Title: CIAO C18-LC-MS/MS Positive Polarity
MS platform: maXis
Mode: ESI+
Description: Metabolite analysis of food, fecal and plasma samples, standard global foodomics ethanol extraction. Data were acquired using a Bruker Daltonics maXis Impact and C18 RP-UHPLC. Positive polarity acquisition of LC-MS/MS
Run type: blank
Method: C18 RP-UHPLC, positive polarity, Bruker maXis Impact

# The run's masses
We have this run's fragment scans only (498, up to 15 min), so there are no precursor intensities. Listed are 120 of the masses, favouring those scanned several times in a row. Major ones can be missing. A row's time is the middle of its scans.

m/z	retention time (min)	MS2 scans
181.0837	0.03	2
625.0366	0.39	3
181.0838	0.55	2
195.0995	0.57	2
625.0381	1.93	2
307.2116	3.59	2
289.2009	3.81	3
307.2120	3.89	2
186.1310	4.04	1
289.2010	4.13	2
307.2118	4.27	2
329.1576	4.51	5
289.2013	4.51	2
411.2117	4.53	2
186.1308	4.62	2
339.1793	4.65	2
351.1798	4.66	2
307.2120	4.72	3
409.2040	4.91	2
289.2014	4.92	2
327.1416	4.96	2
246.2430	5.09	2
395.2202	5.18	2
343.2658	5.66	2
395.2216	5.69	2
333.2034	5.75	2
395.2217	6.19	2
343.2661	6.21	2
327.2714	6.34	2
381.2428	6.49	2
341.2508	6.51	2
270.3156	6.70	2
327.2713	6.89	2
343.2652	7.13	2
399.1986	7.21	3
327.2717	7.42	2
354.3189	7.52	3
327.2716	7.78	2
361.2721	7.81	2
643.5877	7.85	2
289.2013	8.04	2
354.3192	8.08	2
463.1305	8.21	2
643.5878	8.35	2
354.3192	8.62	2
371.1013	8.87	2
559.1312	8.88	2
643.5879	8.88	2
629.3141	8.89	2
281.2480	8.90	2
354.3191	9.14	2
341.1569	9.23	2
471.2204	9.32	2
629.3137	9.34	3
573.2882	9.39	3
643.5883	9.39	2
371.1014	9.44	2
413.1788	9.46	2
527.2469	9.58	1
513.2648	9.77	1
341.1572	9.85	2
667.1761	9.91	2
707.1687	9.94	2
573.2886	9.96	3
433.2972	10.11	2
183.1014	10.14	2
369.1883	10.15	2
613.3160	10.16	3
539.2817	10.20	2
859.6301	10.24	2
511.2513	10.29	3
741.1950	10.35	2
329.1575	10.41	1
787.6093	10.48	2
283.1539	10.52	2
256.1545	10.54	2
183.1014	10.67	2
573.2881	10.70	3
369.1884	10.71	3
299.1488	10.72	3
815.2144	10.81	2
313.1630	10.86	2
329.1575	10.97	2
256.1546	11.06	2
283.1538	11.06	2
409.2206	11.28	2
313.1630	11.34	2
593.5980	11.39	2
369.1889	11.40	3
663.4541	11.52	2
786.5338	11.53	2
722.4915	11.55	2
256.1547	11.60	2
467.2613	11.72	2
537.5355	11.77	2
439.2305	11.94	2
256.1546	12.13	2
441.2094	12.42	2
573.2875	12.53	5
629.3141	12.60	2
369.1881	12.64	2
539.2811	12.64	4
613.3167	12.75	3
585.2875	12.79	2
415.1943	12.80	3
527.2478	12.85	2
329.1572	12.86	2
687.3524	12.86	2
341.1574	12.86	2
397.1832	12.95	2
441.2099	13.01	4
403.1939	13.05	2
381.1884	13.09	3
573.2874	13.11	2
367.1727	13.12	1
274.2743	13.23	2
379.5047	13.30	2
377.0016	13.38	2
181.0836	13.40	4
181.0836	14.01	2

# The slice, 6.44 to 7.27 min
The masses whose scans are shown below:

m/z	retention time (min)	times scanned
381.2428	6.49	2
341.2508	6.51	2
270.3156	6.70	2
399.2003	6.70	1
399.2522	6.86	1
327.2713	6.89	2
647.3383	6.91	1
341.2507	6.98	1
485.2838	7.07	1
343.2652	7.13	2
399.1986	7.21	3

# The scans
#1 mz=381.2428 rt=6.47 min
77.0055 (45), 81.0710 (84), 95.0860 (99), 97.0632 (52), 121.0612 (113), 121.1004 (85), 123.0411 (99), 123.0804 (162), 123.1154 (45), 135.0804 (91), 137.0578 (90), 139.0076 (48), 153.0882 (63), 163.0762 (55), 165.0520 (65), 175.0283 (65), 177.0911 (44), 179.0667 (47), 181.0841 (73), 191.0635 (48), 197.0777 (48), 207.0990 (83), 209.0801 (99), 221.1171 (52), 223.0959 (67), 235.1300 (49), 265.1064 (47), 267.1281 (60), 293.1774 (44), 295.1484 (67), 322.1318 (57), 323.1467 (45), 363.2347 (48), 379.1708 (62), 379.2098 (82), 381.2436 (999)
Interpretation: Ion formula probably C25H33O3+. A better scan would help confirm this.

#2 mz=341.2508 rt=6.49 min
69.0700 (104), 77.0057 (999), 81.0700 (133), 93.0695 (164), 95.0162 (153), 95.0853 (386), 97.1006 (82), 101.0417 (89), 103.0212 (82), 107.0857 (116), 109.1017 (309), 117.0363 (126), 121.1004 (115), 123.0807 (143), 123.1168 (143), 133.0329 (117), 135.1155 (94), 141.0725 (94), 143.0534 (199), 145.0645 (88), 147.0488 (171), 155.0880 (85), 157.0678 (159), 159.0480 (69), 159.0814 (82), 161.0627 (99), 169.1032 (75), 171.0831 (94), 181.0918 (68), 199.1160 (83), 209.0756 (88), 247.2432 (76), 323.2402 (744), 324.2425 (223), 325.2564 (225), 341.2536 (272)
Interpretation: Ion formula probably C20H37O2S+. Estimated probability 0.60.
Peak assignments: 341.2536 C20H37O2S+ precursor; 323.2402 C20H35OS+; 247.2432 C18H31+; 199.1160 C11H19OS+; 171.0831 C9H15OS+; 161.0627 C7H13O2S+; 159.0480 C7H11O2S+; 157.0678 C8H13OS+; 155.0880 C9H15S+; 143.0534 C7H11OS+; 141.0725 C8H13S+; 133.0329 C5H9O2S+; 123.1168 C9H15+; 117.0363 C5H9OS+; 109.1017 C8H13+; 107.0857 C8H11+; 103.0212 C4H7OS+; 101.0417 C5H9S+; 97.1006 C7H13+; 95.0853 C7H11+; 95.0162 C2H7O2S+; 93.0695 C7H9+; 81.0700 C6H9+; 77.0057 C2H5OS+; 69.0700 C5H9+

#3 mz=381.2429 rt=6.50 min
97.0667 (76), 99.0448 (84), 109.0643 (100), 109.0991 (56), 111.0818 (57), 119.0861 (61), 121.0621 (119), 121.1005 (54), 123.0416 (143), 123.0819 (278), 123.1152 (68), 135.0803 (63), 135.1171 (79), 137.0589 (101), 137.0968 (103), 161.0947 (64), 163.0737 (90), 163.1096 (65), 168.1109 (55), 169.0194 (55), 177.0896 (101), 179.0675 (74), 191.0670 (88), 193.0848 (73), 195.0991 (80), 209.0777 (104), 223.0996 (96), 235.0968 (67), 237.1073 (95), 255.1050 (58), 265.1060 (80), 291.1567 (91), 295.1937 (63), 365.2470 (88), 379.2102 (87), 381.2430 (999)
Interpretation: Ion formula probably C25H33O3+.

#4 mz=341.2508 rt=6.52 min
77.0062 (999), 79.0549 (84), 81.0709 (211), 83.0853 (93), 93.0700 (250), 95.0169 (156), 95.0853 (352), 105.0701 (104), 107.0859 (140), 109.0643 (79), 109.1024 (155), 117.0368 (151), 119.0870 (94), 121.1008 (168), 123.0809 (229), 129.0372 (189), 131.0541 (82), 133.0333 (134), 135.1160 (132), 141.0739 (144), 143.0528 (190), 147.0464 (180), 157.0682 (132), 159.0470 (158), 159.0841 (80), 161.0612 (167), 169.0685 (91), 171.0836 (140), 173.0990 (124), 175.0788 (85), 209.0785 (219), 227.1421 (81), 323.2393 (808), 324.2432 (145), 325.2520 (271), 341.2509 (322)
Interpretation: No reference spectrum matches. Candidate ion formulas, none certain: C20H37O2S+, score 0.12. Mass differences fit H2O to 323.2393. Fragments with one fitting formula: 107.0859 C8H11+, 105.0701 C8H9+, 95.0853 C7H11+, 93.0700 C7H9+, 83.0853 C6H11+, 81.0709 C6H9+, 79.0549 C6H7+.

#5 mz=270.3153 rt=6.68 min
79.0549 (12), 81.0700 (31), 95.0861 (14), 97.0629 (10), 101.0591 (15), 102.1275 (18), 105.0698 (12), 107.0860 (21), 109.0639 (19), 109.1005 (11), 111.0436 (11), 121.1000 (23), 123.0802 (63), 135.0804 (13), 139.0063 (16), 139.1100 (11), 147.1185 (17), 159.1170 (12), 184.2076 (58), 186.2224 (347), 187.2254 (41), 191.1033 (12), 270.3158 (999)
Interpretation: The ion is C18H40N+. Estimated probability 0.98.
Peak assignments: 270.3158 C18H40N+ precursor; 186.2224 C12H28N+; 102.1275 C6H16N+

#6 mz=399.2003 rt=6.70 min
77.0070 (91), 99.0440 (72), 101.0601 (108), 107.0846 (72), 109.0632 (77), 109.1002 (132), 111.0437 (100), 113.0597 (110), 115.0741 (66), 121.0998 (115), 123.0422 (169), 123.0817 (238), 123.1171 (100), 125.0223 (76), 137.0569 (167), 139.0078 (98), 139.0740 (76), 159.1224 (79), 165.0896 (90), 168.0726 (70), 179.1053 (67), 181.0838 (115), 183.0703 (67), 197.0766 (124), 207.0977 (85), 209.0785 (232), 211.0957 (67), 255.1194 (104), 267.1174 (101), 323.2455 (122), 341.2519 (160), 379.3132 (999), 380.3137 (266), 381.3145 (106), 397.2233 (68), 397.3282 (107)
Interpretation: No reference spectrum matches. Formula: undetermined. Fragments with one fitting formula: 123.1171 C9H15+, 101.0601 C5H9O2+.

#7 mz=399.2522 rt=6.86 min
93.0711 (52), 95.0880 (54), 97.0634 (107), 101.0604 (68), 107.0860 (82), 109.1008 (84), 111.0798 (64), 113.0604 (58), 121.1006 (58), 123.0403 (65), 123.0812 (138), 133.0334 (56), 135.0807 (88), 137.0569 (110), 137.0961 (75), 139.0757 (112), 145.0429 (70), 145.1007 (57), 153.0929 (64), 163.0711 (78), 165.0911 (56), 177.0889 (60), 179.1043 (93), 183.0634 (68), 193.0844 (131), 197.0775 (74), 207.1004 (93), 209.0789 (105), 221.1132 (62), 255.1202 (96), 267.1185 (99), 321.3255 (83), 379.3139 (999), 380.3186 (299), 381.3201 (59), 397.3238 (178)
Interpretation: Ion formula probably C25H35O4+. This spectrum alone may not be enough to confirm it. Some main peaks are unassigned, so the spectrum may be mixed.

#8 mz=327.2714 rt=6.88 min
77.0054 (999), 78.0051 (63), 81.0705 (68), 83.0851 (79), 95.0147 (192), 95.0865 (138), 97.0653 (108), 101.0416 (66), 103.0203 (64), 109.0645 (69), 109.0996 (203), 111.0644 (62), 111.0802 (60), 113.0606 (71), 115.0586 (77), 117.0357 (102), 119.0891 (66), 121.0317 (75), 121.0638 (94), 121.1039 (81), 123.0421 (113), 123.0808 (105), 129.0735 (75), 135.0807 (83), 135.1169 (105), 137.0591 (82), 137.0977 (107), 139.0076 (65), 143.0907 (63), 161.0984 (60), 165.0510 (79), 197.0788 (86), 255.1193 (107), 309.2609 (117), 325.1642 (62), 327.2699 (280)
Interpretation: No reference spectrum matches. Candidate ion formulas, none certain: C20H39OS+, score 0.08. Mass differences fit H2O to 309.2609. Fragments with one fitting formula: 113.0606 C6H9O2+, 97.0653 C6H9O+, 95.0865 C7H11+, 83.0851 C6H11+, 81.0705 C6H9+.

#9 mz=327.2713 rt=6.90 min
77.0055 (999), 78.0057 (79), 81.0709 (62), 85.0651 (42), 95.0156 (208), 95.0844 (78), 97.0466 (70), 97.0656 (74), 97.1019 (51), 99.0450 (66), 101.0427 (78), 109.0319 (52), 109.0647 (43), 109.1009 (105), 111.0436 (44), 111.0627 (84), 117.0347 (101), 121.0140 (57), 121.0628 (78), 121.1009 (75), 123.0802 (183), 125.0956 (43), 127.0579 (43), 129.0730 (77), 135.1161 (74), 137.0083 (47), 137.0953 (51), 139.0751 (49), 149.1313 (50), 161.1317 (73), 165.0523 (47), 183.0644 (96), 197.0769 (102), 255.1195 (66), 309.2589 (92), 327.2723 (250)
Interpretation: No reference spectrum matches. Candidate ion formulas, none certain: C20H39OS+, score 0.08. Fragments with one fitting formula: 109.1009 C8H13+, 99.0450 C5H7O2+, 97.1019 C7H13+, 97.0656 C6H9O+, 81.0709 C6H9+.

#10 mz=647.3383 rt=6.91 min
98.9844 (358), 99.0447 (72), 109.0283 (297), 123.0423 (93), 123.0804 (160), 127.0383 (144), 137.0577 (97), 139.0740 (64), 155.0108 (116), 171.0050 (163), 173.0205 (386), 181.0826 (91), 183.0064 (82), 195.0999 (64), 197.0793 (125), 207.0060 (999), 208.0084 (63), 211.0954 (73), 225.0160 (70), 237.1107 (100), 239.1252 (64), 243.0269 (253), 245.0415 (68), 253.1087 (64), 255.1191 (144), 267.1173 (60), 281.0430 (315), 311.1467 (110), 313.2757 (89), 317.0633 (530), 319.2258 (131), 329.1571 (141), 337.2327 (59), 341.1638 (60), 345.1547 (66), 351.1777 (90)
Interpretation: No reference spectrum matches. Candidate ion formulas, none certain: C33H52NaO11+, score 0.11. Fragments with one fitting formula: 99.0447 C5H7O2+.

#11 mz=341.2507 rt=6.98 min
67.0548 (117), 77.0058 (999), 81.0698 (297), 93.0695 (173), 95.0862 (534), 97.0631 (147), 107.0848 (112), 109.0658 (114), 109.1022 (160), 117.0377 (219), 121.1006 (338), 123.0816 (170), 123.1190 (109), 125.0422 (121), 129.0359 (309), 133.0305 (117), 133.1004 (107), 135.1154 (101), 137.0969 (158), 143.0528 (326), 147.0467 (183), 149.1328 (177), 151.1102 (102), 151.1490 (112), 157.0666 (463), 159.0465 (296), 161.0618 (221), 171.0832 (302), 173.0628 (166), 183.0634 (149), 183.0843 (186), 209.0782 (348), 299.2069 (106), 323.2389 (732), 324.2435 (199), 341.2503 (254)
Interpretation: Ion formula probably C20H37O2S+. Estimated probability 0.60.
Peak assignments: 341.2503 C20H37O2S+ precursor; 323.2389 C20H35OS+; 183.0843 C10H15OS+; 173.0628 C8H13O2S+; 171.0832 C9H15OS+; 161.0618 C7H13O2S+; 159.0465 C7H11O2S+; 151.1490 C11H19+; 149.1328 C11H17+; 147.0467 C6H11O2S+; 143.0528 C7H11OS+; 133.1004 C10H13+; 133.0305 C5H9O2S+; 129.0359 C6H9OS+; 125.0422 C7H9S+; 117.0377 C5H9OS+; 109.1022 C8H13+; 109.0658 C7H9O+; 107.0848 C8H11+; 95.0862 C7H11+; 93.0695 C7H9+; 81.0698 C6H9+; 77.0058 C2H5OS+; 67.0548 C5H7+

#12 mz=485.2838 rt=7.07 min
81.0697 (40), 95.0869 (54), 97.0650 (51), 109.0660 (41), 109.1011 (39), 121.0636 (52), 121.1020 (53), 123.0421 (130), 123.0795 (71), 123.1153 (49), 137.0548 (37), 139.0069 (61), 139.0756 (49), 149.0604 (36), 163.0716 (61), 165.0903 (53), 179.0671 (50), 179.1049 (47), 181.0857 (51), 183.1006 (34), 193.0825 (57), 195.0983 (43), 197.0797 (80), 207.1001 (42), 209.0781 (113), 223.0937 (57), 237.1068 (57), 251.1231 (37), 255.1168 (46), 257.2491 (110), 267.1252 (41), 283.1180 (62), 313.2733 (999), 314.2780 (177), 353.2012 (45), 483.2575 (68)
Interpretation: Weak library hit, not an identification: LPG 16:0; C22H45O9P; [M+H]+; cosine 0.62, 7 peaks. Formula: undetermined.

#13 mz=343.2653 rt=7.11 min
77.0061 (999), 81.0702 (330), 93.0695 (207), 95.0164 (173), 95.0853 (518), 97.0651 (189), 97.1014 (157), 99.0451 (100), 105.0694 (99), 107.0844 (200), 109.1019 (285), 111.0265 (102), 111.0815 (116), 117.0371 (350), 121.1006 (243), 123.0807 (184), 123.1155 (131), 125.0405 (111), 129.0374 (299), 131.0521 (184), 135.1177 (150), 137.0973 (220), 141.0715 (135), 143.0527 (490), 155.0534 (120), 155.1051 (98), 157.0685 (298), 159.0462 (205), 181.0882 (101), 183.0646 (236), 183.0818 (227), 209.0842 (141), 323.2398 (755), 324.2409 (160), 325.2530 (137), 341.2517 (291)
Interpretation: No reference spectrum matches. Formula: undetermined. Mass differences fit H2O to 325.2530. Fragments with one fitting formula: 135.1177 C10H15+, 111.0815 C7H11O+, 109.1019 C8H13+, 105.0694 C8H9+, 99.0451 C5H7O2+, 97.1014 C7H13+, 95.0853 C7H11+, 93.0695 C7H9+, 81.0702 C6H9+.

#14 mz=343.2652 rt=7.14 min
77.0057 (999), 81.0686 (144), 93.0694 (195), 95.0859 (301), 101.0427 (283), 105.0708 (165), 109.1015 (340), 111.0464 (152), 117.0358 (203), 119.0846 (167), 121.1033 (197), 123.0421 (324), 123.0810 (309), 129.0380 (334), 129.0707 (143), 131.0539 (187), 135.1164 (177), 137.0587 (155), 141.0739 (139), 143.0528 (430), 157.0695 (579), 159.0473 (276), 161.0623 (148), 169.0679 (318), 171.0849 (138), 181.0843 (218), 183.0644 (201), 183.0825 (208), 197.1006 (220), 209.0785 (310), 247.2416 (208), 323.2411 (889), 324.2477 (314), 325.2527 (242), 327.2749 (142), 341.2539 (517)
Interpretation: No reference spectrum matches. Formula: undetermined. Mass differences fit H2O to 325.2527. Fragments with one fitting formula: 135.1164 C10H15+, 129.0707 C10H9+, 109.1015 C8H13+, 105.0708 C8H9+, 95.0859 C7H11+, 93.0694 C7H9+.

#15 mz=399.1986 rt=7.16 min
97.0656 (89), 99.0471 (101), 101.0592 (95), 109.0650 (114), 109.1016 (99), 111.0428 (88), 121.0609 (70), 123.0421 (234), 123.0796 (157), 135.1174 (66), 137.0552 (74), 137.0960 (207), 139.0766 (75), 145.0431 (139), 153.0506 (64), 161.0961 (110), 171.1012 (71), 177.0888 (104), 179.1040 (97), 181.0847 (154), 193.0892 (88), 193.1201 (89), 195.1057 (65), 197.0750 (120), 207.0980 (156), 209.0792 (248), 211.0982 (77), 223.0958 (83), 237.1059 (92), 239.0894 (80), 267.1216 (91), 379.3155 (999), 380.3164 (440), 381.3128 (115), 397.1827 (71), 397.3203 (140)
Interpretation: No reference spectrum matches. Formula: undetermined. Fragments with one fitting formula: 135.1174 C10H15+, 109.1016 C8H13+, 97.0656 C6H9O+.

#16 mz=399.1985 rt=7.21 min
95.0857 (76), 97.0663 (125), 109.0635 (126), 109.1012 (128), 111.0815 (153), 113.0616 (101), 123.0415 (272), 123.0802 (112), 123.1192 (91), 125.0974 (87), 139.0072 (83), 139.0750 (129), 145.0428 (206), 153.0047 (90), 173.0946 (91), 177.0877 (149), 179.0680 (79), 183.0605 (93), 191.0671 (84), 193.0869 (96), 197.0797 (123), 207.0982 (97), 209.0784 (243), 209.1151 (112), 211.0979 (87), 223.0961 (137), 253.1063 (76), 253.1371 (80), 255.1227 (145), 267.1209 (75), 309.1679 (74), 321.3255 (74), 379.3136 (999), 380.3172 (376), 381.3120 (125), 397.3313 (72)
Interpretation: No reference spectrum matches. Formula: undetermined. Fragments with one fitting formula: 111.0815 C7H11O+, 109.1012 C8H13+, 95.0857 C7H11+.

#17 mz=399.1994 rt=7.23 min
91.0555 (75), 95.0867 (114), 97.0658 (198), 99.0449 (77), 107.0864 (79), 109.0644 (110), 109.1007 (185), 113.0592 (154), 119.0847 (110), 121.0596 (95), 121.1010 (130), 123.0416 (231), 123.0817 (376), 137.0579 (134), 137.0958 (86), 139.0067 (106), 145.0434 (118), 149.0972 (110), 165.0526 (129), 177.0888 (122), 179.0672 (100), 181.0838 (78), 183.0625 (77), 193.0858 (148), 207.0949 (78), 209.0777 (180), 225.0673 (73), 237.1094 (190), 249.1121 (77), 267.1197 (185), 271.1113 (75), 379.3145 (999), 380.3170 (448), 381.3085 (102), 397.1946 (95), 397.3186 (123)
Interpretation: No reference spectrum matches. Formula: undetermined. Fragments with one fitting formula: 109.1007 C8H13+, 107.0864 C8H11+, 99.0449 C5H7O2+, 97.0658 C6H9O+.

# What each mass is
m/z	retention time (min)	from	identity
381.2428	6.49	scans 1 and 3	tentatively C25H33O3+
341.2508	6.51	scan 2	tentatively C20H37O2S+
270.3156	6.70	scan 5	C18H40N+
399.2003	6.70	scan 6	unknown
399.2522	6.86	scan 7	tentatively C25H35O4+ (the spectrum may be mixed)
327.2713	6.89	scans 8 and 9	unknown
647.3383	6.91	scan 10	unknown
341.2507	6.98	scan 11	tentatively C20H37O2S+
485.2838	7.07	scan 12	unknown
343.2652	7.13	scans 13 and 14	unknown
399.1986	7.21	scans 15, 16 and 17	unknown